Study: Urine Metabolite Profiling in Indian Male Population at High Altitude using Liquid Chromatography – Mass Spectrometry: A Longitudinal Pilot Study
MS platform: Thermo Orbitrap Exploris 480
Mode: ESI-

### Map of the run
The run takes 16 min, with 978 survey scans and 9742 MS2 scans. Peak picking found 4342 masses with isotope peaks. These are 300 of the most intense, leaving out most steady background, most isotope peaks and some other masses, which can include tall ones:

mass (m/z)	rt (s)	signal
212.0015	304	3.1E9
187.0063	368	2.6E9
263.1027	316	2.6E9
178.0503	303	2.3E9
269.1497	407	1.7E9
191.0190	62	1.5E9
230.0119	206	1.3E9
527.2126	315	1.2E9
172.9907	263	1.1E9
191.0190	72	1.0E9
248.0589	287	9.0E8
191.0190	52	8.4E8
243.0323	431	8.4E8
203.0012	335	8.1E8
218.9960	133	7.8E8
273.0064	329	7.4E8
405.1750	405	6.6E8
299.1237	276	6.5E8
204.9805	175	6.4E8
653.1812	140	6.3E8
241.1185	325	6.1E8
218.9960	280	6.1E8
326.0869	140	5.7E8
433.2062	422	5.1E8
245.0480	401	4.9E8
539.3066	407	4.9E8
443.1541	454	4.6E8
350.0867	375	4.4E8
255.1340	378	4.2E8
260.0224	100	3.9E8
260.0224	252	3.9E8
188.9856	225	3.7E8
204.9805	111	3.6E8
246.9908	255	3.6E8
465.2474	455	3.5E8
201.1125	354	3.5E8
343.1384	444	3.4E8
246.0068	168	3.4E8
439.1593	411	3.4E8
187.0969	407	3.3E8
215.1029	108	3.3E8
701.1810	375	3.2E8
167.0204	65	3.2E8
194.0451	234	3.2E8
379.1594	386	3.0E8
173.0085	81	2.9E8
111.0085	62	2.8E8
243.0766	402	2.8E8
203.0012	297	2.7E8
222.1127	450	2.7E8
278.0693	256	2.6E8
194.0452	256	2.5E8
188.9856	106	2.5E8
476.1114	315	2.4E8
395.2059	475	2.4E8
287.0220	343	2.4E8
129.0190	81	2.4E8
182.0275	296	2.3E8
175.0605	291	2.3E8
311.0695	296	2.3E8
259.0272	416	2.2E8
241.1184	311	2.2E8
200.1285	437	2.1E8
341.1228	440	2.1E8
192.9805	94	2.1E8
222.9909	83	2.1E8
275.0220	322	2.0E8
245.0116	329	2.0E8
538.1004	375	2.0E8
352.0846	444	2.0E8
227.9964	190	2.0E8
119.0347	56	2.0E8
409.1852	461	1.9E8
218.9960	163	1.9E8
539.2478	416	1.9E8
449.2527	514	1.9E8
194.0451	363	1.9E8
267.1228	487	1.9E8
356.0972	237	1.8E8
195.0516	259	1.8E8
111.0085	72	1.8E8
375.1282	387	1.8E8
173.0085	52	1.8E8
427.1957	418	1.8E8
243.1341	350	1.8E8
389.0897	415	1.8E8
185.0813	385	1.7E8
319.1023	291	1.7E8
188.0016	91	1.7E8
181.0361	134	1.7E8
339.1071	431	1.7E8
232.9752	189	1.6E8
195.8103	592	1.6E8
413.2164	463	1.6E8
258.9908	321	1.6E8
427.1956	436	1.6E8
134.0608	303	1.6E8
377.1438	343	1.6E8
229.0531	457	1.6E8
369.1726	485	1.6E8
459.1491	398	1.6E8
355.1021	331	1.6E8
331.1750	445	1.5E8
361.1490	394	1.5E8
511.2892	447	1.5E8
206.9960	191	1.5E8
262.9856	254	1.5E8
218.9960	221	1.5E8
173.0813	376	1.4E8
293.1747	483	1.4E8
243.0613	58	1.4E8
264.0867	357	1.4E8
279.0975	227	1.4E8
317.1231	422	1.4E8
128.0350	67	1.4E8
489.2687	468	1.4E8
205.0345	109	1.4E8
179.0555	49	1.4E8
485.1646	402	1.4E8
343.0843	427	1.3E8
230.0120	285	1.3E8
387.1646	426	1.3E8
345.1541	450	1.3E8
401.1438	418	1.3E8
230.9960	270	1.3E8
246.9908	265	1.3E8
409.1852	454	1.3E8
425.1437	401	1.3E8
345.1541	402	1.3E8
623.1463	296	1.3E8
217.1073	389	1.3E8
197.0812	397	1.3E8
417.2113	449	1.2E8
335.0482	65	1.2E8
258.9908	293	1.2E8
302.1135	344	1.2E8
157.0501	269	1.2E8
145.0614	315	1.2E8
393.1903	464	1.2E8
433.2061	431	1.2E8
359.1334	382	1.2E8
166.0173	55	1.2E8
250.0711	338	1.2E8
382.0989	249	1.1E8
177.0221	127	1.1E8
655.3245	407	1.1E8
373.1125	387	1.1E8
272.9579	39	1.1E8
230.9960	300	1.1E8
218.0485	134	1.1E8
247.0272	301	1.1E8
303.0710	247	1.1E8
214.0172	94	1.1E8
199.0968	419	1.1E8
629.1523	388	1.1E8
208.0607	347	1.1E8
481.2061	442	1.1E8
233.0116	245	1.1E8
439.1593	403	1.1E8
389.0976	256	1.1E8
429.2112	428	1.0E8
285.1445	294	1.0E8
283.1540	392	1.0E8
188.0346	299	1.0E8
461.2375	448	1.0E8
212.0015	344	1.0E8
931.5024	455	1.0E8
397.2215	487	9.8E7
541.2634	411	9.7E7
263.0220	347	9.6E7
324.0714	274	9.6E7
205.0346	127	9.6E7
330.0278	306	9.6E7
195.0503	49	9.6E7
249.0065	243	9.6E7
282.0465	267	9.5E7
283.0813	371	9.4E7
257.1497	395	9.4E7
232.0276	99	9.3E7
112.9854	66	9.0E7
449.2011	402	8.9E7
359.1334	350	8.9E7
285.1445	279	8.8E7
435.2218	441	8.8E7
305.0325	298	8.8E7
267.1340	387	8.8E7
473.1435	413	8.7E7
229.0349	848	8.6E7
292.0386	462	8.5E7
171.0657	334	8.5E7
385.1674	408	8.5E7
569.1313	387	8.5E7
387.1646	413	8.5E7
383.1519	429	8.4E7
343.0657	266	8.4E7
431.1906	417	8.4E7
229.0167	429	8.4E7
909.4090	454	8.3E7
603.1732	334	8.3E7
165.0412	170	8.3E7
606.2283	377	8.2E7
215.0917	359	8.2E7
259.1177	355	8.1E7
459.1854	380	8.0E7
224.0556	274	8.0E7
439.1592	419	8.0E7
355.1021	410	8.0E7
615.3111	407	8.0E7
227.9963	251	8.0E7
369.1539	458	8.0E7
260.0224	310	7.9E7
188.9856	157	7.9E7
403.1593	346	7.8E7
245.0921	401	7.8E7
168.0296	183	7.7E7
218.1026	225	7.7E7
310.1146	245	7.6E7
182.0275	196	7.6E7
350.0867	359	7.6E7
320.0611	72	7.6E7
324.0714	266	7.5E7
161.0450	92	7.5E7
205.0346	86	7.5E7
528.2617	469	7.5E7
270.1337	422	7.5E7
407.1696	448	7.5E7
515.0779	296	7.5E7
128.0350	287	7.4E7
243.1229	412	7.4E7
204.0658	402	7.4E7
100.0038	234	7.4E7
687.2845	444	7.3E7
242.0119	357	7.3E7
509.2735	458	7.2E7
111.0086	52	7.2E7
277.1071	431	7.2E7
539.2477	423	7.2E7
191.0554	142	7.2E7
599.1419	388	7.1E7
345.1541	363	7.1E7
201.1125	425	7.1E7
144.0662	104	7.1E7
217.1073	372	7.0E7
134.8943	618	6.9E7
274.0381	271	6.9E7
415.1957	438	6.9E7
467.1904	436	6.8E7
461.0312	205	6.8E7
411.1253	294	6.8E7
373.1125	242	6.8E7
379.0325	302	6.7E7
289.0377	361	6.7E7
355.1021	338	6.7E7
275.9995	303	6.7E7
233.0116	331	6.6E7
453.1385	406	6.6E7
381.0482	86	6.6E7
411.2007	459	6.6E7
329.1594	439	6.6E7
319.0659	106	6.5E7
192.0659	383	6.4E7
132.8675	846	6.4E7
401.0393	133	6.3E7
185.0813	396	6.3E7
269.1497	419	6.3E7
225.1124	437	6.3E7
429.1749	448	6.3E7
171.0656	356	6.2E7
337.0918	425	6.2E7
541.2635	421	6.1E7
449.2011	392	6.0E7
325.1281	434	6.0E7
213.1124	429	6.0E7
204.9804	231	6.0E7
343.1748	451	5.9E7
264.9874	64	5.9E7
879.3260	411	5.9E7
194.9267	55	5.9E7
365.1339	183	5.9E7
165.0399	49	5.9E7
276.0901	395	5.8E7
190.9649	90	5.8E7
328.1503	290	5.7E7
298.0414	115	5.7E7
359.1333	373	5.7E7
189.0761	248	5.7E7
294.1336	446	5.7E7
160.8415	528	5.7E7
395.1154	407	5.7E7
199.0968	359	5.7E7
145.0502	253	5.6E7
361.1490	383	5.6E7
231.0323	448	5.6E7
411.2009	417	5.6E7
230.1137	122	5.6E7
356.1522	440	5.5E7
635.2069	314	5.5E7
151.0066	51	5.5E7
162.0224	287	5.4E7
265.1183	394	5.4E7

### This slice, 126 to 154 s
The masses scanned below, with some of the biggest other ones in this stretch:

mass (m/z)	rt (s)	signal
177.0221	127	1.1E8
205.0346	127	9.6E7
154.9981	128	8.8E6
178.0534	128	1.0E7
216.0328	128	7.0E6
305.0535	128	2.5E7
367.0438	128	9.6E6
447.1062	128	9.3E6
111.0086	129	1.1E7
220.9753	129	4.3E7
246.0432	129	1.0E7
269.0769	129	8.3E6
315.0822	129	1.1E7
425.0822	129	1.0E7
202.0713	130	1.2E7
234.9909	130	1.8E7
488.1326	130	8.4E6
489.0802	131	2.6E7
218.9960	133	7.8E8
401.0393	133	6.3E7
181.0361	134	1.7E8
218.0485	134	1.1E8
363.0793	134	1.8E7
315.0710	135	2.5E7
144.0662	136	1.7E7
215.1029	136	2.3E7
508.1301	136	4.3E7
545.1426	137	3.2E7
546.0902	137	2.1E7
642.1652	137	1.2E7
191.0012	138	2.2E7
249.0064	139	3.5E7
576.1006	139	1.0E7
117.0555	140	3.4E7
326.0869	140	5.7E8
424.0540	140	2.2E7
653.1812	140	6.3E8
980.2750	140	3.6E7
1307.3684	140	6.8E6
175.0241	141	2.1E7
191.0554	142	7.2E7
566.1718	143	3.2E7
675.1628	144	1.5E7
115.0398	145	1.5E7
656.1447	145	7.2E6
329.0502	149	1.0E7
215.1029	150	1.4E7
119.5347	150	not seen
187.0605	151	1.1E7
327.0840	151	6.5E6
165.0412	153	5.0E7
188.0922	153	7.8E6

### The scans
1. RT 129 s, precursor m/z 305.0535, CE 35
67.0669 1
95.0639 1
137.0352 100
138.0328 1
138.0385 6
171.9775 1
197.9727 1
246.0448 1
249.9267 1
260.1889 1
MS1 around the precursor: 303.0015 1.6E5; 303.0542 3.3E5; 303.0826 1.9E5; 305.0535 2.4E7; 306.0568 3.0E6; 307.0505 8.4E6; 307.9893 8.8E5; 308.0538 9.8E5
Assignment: Candidate ion formulas, none certain: C11H14ClN2O6-, score 0.58; C10H14N2O7P-, score 0.32.

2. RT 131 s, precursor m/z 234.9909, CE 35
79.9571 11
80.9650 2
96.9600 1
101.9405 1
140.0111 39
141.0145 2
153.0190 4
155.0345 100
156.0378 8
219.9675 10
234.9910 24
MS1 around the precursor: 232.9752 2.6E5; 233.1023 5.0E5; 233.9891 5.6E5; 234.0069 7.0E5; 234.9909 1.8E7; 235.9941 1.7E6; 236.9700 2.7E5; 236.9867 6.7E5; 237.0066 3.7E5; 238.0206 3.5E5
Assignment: Likely formula C7H8O7S ([M-H]-, ion C7H7O7S-). Estimated probability 0.99.
Assigned peaks:
m/z 234.9910 C7H7O7S- precursor
m/z 155.0345 C7H7O4- (SO3 lost)
m/z 153.0190 C7H5O4- (H2O3S lost)
m/z 140.0111 C6H4O4-•
Chance of each structure for C7H8O7S [M-H]-:
7% COc1cc(O)c(OS(=O)(=O)O)c(O)c1 (in silico)
4% COc1cc(O)c(O)c(OS(=O)(=O)O)c1 (in silico)
89% something else

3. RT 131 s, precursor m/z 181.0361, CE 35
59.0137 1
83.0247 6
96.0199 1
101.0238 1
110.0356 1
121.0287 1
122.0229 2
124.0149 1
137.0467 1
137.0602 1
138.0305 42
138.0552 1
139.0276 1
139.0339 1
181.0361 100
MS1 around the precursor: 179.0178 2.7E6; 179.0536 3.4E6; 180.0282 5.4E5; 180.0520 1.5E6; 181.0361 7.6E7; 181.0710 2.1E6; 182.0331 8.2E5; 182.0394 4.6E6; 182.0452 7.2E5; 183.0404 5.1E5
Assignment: C6H6N4O3, seen as [M-H]-. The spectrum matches 1-methyluric acid, Cn1c(=O)[nH]c2[nH]c(=O)[nH]c2c1=O (MSI level 2).
Assigned peaks:
m/z 181.0361 C6H5N4O3- precursor
m/z 138.0305 C5H4N3O2- (HNCO lost)
m/z 124.0149 C4H2N3O2- (C2H3NO lost)
m/z 110.0356 C4H4N3O- (C2HNO2 lost)
m/z 96.0199 C3H2N3O- (C3H3NO2 lost)
m/z 83.0247 C3H3N2O- (C3H2N2O2 lost)

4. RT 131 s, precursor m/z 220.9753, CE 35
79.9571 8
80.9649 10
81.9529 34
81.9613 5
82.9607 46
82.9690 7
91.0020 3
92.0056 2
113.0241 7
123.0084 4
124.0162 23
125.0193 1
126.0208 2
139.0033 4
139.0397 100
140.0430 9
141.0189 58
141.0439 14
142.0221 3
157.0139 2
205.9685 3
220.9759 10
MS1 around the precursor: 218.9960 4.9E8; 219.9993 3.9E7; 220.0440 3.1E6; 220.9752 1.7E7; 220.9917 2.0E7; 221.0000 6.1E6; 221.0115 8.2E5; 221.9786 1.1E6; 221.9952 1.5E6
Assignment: Likely formula C6H6O7S ([M-H]-, ion C6H5O7S-). Some main peaks are unassigned, so the spectrum may be mixed. The spectrum may be mixed.

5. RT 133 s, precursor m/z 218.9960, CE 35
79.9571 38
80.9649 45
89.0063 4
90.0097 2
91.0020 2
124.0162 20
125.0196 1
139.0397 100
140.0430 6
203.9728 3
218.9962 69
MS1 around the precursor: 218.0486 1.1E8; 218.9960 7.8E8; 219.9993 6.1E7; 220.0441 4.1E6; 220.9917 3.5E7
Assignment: Composition C7H7O6S-; not identified further. Estimated probability 1.00.
Assigned peaks:
m/z 218.9962 C7H7O6S- precursor
m/z 139.0397 C7H7O3- (SO3 lost)
m/z 124.0162 C6H4O3-•
m/z 80.9649 HO3S-

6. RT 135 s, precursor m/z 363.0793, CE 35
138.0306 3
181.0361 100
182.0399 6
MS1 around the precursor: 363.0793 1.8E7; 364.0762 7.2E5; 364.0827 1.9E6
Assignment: Appears at about the same time as scan 3, and together they fit one molecule, C6H6N4O3, as [M-H]- there and [2M-H]- here. That would make the ion C12H11N8O6-.
Assigned peaks:
m/z 181.0361 C6H5N4O3-

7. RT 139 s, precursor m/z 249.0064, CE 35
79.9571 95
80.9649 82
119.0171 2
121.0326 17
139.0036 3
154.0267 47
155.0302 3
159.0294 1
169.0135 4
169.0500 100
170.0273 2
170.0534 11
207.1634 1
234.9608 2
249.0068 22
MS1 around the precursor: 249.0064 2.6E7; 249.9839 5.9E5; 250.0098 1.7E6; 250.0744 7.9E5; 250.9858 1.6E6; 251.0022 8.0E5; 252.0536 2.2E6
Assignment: Likely formula C8H10O7S ([M-H]-, ion C8H9O7S-). Estimated probability 0.99. Likely class: Organic sulfuric acids and derivatives.
Assigned peaks:
m/z 249.0068 C8H9O7S- precursor
m/z 169.0500 C8H9O4- (SO3 lost)
m/z 154.0267 C7H6O4-•
m/z 80.9649 HO3S-
Chance of each structure for C8H10O7S [M-H]-:
6% COc1cc(O)cc(OC)c1OS(=O)(=O)O (in silico)
6% COc1cc(OS(=O)(=O)O)cc(OC)c1O (in silico)
88% something else

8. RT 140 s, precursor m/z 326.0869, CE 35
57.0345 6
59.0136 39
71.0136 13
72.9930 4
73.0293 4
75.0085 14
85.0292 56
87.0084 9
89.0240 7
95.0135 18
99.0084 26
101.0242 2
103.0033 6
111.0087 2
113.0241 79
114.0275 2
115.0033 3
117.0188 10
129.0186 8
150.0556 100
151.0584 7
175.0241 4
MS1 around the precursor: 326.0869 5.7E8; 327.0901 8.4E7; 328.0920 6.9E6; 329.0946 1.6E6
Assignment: [M-H]- of Acetaminophen glucuronide (C14H17NO8); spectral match. CC(O)=Nc1ccc(OC2OC(C(=O)O)C(O)C(O)C2O)cc1 A positional isomer or stereoisomer could give the same spectrum.
Assigned peaks:
m/z 175.0241 C6H7O6-
m/z 150.0556 C8H8NO2-
m/z 129.0186 C5H5O4-
m/z 117.0188 C4H5O4-
m/z 115.0033 C4H3O4-
m/z 113.0241 C5H5O3-
m/z 103.0033 C3H3O4-
m/z 99.0084 C4H3O3-
m/z 95.0135 C5H3O2-
m/z 89.0240 C3H5O3-
m/z 87.0084 C3H3O3-
m/z 85.0292 C4H5O2-
m/z 75.0085 C2H3O3-
m/z 72.9930 C2HO3-
m/z 71.0136 C3H3O2-
m/z 59.0136 C2H3O2-
m/z 57.0345 C3H5O-

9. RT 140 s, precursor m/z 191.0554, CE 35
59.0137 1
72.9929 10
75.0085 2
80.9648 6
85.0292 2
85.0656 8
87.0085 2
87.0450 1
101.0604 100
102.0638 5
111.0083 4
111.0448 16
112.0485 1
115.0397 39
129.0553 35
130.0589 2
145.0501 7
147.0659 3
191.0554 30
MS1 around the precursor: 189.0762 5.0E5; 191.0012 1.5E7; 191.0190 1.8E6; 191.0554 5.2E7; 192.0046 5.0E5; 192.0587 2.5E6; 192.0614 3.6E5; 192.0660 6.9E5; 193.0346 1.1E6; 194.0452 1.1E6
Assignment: Composition C7H11O6-; not identified further. Estimated probability 1.00.
Assigned peaks:
m/z 191.0554 C7H11O6- precursor
m/z 145.0501 C6H9O4- (CH2O2 lost)
m/z 129.0553 C6H9O3- (CH2O3 lost)
m/z 115.0397 C5H7O3- (C2H4O3 lost)
m/z 111.0448 C6H7O2- (CH4O4 lost)
m/z 101.0604 C5H9O2- (C2H2O4 lost)
m/z 85.0656 C5H9O-
m/z 72.9929 C2HO3-

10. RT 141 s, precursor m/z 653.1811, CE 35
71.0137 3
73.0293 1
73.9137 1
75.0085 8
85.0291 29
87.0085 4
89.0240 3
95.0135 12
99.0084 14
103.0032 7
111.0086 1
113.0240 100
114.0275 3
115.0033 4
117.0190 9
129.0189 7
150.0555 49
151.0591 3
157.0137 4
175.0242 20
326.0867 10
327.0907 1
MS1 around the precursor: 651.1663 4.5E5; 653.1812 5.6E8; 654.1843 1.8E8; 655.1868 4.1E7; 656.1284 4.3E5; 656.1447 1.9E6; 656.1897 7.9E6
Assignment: Comes out with scan 8, and together they fit one molecule, C14H17NO8, as [M-H]- there and [2M-H]- here. The ion is then C28H33N2O16-.
Assigned peaks:
m/z 326.0867 C14H16NO8-
m/z 175.0242 C6H7O6-
m/z 150.0555 C8H8NO2-
m/z 129.0189 C5H5O4-
m/z 117.0190 C4H5O4-
m/z 113.0240 C5H5O3-
m/z 103.0032 C3H3O4-
m/z 99.0084 C4H3O3-
m/z 95.0135 C5H3O2-
m/z 85.0291 C4H5O2-
m/z 75.0085 C2H3O3-

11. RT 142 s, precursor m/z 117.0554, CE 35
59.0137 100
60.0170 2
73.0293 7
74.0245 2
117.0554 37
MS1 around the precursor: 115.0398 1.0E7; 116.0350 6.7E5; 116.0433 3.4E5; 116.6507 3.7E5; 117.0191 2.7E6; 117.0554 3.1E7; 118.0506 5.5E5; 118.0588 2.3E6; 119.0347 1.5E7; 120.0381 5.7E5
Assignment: Composition C5H9O3-; not identified further. Estimated probability 1.00.
Assigned peaks:
m/z 117.0554 C5H9O3- precursor
m/z 73.0293 C3H5O2- (C2H4O lost)
m/z 59.0137 C2H3O2- (C3H6O lost)

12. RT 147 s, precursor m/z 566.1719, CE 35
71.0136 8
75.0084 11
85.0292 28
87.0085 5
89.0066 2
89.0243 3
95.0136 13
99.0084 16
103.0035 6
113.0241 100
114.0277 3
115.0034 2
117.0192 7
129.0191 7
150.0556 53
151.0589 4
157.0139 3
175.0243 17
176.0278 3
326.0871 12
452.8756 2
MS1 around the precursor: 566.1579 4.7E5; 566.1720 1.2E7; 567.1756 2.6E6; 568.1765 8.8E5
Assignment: Candidate ion formulas, none certain: C22H32NO16-, score 0.29. Fragments with one fitting formula: 129.0191 C5H5O4-, 117.0192 C4H5O4-, 113.0241 C5H5O3-, 103.0035 C3H3O4-, 99.0084 C4H3O3-, 95.0136 C5H3O2-, 87.0085 C3H3O3-, 85.0292 C4H5O2-, 75.0084 C2H3O3-, 71.0136 C3H3O2-.

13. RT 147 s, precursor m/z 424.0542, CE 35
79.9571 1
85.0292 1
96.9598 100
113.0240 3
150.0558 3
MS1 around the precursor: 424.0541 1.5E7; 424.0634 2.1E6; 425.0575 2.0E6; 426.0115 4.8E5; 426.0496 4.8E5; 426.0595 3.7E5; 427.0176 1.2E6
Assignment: Best ion formula, uncertain: C14H18NO12S-. Estimated probability 0.78.
Assigned peaks:
m/z 96.9598 HO4S-
Chance of each structure for C14H19NO12S [M-H]-:
7% Cc1ncc(COS(=O)(=O)O)c(CO)c1OC1OC(C(=O)O)C(O)C(O)C1O (in silico)
3% Cc1ncc(CO)c(COS(=O)(=O)O)c1OC1OC(C(=O)O)C(O)C(O)C1O (in silico)
3% Cc1ncc(COS(=O)(=O)O)c(COC2OC(C(=O)O)C(O)C(O)C2O)c1O (in silico)
87% something else

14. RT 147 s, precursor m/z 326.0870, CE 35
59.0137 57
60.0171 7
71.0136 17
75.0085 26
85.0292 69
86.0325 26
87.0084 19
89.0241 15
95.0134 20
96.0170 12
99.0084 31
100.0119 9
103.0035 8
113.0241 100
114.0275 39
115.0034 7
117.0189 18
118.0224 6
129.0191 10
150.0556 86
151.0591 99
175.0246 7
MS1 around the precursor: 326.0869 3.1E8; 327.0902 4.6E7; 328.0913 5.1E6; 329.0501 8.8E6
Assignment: Likely Acetaminophen glucuronide, CC(=O)Nc1ccc(OC2OC(C(=O)O)C(O)C(O)C2O)cc1 or a close isomer (C14H17NO8, [M-H]-). Estimated probability 0.76.
Assigned peaks:
m/z 175.0246 C6H7O6-
m/z 150.0556 C8H8NO2-
m/z 129.0191 C5H5O4-
m/z 117.0189 C4H5O4-
m/z 115.0034 C4H3O4-
m/z 113.0241 C5H5O3-
m/z 103.0035 C3H3O4-
m/z 99.0084 C4H3O3-
m/z 95.0134 C5H3O2-
m/z 89.0241 C3H5O3-
m/z 87.0084 C3H3O3-
m/z 85.0292 C4H5O2-
m/z 75.0085 C2H3O3-
m/z 71.0136 C3H3O2-
m/z 59.0137 C2H3O2-

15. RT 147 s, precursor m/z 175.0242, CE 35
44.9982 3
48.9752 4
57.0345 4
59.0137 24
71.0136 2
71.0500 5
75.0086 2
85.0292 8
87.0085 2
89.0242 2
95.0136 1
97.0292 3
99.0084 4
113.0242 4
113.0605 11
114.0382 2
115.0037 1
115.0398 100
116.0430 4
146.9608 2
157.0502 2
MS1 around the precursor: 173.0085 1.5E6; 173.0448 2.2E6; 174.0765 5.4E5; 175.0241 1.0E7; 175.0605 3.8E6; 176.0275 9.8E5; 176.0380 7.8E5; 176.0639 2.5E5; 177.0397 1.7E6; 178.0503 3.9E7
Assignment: Composition C6H7O6-; not identified further. Estimated probability 0.99.
Assigned peaks:
m/z 85.0292 C4H5O2- (C2H2O4 lost)
m/z 59.0137 C2H3O2-

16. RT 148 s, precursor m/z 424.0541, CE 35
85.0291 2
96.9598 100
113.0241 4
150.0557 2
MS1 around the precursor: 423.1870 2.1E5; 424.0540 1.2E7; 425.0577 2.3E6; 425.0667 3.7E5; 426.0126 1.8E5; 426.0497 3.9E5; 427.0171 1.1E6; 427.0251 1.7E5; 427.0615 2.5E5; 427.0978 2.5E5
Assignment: Best ion formula, uncertain: C14H18NO12S-. Estimated probability 0.78.
Assigned peaks:
m/z 113.0241 C5H5O3-
m/z 96.9598 HO4S-
Chance of each structure for C14H19NO12S [M-H]-:
7% Cc1ncc(COS(=O)(=O)O)c(CO)c1OC1OC(C(=O)O)C(O)C(O)C1O (in silico)
3% Cc1ncc(CO)c(COS(=O)(=O)O)c1OC1OC(C(=O)O)C(O)C(O)C1O (in silico)
3% Cc1ncc(COS(=O)(=O)O)c(COC2OC(C(=O)O)C(O)C(O)C2O)c1O (in silico)
87% something else

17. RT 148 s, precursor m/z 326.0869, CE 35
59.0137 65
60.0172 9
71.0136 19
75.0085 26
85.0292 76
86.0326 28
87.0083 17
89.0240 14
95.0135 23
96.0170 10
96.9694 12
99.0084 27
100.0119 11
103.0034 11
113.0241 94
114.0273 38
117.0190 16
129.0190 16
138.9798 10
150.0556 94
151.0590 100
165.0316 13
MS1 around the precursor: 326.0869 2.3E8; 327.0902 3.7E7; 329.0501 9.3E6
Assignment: Likely Acetaminophen glucuronide, CC(=O)Nc1ccc(OC2OC(C(=O)O)C(O)C(O)C2O)cc1 or a close isomer (C14H17NO8, [M-H]-). Estimated probability 0.75. Likely class: Organooxygen compounds.
Assigned peaks:
m/z 150.0556 C8H8NO2-
m/z 129.0190 C5H5O4-
m/z 117.0190 C4H5O4-
m/z 113.0241 C5H5O3-
m/z 103.0034 C3H3O4-
m/z 99.0084 C4H3O3-
m/z 95.0135 C5H3O2-
m/z 89.0240 C3H5O3-
m/z 87.0083 C3H3O3-
m/z 85.0292 C4H5O2-
m/z 75.0085 C2H3O3-
m/z 71.0136 C3H3O2-
m/z 59.0137 C2H3O2-

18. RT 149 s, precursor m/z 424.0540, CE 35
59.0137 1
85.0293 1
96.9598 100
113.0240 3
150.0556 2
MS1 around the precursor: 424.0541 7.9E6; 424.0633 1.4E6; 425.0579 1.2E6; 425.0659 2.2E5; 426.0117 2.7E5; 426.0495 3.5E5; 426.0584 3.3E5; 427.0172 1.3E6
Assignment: Best ion formula, uncertain: C14H18NO12S-. Estimated probability 0.78.
Assigned peaks:
m/z 96.9598 HO4S-
Chance of each structure for C14H19NO12S [M-H]-:
7% Cc1ncc(COS(=O)(=O)O)c(CO)c1OC1OC(C(=O)O)C(O)C(O)C1O (in silico)
3% Cc1ncc(CO)c(COS(=O)(=O)O)c1OC1OC(C(=O)O)C(O)C(O)C1O (in silico)
3% Cc1ncc(COS(=O)(=O)O)c(COC2OC(C(=O)O)C(O)C(O)C2O)c1O (in silico)
87% something else

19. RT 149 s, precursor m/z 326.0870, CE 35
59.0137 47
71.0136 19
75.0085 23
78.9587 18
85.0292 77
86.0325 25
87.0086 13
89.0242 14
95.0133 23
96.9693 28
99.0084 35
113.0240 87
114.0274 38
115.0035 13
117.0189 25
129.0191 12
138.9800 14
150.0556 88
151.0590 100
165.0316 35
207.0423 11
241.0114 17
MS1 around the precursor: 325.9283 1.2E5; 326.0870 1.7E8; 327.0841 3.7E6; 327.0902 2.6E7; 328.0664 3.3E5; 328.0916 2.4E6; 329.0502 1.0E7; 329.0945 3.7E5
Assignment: Likely Acetaminophen glucuronide, CC(=O)Nc1ccc(OC2OC(C(=O)O)C(O)C(O)C2O)cc1 or a close isomer (C14H17NO8, [M-H]-). Estimated probability 0.74. Likely class: Organooxygen compounds.
Assigned peaks:
m/z 150.0556 C8H8NO2-
m/z 129.0191 C5H5O4-
m/z 117.0189 C4H5O4-
m/z 115.0035 C4H3O4-
m/z 113.0240 C5H5O3-
m/z 99.0084 C4H3O3-
m/z 95.0133 C5H3O2-
m/z 89.0242 C3H5O3-
m/z 87.0086 C3H3O3-
m/z 85.0292 C4H5O2-
m/z 75.0085 C2H3O3-
m/z 71.0136 C3H3O2-
m/z 59.0137 C2H3O2-

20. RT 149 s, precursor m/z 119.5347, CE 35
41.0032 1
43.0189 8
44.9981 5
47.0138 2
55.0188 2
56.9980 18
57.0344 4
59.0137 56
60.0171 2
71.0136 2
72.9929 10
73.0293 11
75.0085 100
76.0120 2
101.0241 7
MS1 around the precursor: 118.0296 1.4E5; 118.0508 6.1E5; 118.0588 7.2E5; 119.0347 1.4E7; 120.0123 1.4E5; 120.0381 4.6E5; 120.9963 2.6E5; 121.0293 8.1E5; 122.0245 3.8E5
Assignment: Not annotated.

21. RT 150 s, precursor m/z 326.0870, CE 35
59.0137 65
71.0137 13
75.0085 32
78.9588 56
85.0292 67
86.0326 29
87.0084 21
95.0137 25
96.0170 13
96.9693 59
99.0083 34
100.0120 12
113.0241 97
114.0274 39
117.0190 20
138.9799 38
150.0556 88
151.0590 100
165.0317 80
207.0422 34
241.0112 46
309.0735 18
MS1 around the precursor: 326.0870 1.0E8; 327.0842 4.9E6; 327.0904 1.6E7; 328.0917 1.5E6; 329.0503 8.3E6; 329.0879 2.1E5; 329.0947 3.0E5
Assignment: Composition C14H16NO8-; not identified further. A better scan would help confirm this. Some main peaks are unassigned, so the spectrum may be mixed.

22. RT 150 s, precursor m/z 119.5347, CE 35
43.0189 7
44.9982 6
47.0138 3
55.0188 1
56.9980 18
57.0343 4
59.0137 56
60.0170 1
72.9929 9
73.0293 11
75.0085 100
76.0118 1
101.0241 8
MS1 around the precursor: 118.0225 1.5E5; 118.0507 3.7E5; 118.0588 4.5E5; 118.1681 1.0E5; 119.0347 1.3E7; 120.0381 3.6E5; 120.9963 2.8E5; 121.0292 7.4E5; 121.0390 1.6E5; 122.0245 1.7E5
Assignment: No annotation.

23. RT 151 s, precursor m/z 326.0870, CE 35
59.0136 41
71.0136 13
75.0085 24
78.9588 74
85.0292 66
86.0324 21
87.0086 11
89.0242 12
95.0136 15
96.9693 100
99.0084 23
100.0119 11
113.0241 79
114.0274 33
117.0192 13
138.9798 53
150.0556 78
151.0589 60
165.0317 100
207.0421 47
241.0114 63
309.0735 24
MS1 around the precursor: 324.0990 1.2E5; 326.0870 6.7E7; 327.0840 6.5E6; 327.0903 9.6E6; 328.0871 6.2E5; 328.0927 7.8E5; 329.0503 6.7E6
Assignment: Composition C14H16NO8-; not identified further. Some main peaks are unassigned, so the spectrum may be mixed.

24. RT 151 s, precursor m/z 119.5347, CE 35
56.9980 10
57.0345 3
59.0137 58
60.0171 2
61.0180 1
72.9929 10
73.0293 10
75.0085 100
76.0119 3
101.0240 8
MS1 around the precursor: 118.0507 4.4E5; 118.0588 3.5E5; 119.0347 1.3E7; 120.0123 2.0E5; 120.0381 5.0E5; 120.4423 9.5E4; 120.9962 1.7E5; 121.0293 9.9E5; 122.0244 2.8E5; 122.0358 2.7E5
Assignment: No annotation.

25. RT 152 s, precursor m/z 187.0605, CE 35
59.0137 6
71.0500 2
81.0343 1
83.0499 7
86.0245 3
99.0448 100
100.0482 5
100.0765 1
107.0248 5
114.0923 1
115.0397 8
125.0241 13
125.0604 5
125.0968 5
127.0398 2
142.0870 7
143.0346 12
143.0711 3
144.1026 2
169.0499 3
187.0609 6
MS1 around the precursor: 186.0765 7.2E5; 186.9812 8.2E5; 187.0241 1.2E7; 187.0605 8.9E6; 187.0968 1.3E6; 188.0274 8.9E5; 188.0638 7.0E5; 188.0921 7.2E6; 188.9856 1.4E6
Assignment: Likely formula C8H12O5 ([M-H]-, ion C8H11O5-). Estimated probability 0.95.
Assigned peaks:
m/z 187.0609 C8H11O5- precursor
m/z 143.0346 C6H7O4- (C2H4O lost)
m/z 125.0604 C7H9O2- (CH2O3 lost)
m/z 125.0241 C6H5O3- (C2H6O2 lost)
m/z 115.0397 C5H7O3- (C3H4O2 lost)
m/z 99.0448 C5H7O2- (C3H4O3 lost)
m/z 83.0499 C5H7O-
m/z 59.0137 C2H3O2-

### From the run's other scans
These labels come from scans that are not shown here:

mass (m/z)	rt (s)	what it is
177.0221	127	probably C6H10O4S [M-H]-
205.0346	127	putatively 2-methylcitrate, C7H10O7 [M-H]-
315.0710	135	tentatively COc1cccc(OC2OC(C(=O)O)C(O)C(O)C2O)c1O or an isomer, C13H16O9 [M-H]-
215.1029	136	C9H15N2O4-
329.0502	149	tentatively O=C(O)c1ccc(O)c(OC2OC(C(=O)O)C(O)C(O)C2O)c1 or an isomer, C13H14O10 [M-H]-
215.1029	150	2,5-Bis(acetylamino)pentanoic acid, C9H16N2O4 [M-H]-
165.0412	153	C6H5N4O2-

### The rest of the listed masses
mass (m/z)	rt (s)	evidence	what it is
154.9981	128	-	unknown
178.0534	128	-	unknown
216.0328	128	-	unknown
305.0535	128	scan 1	unknown
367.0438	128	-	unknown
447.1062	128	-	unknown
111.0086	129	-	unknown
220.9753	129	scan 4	probably C6H6O7S [M-H]- (the spectrum may be mixed)
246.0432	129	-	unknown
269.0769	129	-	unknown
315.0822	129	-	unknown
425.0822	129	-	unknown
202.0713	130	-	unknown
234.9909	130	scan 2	probably C7H8O7S [M-H]-
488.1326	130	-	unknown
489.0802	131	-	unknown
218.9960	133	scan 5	C7H7O6S-
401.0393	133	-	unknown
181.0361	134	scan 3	putatively 1-methyluric acid, C6H6N4O3 [M-H]-
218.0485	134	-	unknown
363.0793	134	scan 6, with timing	probably [2M-H]- of the molecule that gives 181.0361 (putatively 1-methyluric acid)
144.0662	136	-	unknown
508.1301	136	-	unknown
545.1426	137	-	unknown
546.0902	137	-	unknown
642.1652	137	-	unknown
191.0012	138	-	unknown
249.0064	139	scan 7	probably C8H10O7S [M-H]-
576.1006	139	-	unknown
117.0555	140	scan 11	C5H9O3-
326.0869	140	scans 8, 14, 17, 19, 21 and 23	putatively Acetaminophen glucuronide or an isomer, C14H17NO8 [M-H]-
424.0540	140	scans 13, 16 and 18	tentatively C14H18NO12S-
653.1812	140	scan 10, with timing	probably [2M-H]- of the molecule that gives 326.0869 (putatively Acetaminophen glucuronide or an isomer)
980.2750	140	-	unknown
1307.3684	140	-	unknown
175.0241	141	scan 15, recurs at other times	C6H7O6- (perhaps background, or a peak's tail)
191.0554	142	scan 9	C7H11O6-
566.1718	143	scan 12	unknown
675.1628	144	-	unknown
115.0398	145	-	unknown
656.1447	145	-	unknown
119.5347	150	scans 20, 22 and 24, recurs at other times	unknown (perhaps background, or a peak's tail)
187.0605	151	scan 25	probably C8H12O5 [M-H]-
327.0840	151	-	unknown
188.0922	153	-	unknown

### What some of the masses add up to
- At 134 s, 2 masses probably come from one molecule, putatively 1-methyluric acid (C6H6N4O3): 181.0361 [M-H]- and 363.0793 [2M-H]-.
- At 140 s, 2 masses probably come from one molecule, putatively Acetaminophen glucuronide or an isomer (C14H17NO8): 326.0869 [M-H]- and 653.1812 [2M-H]-.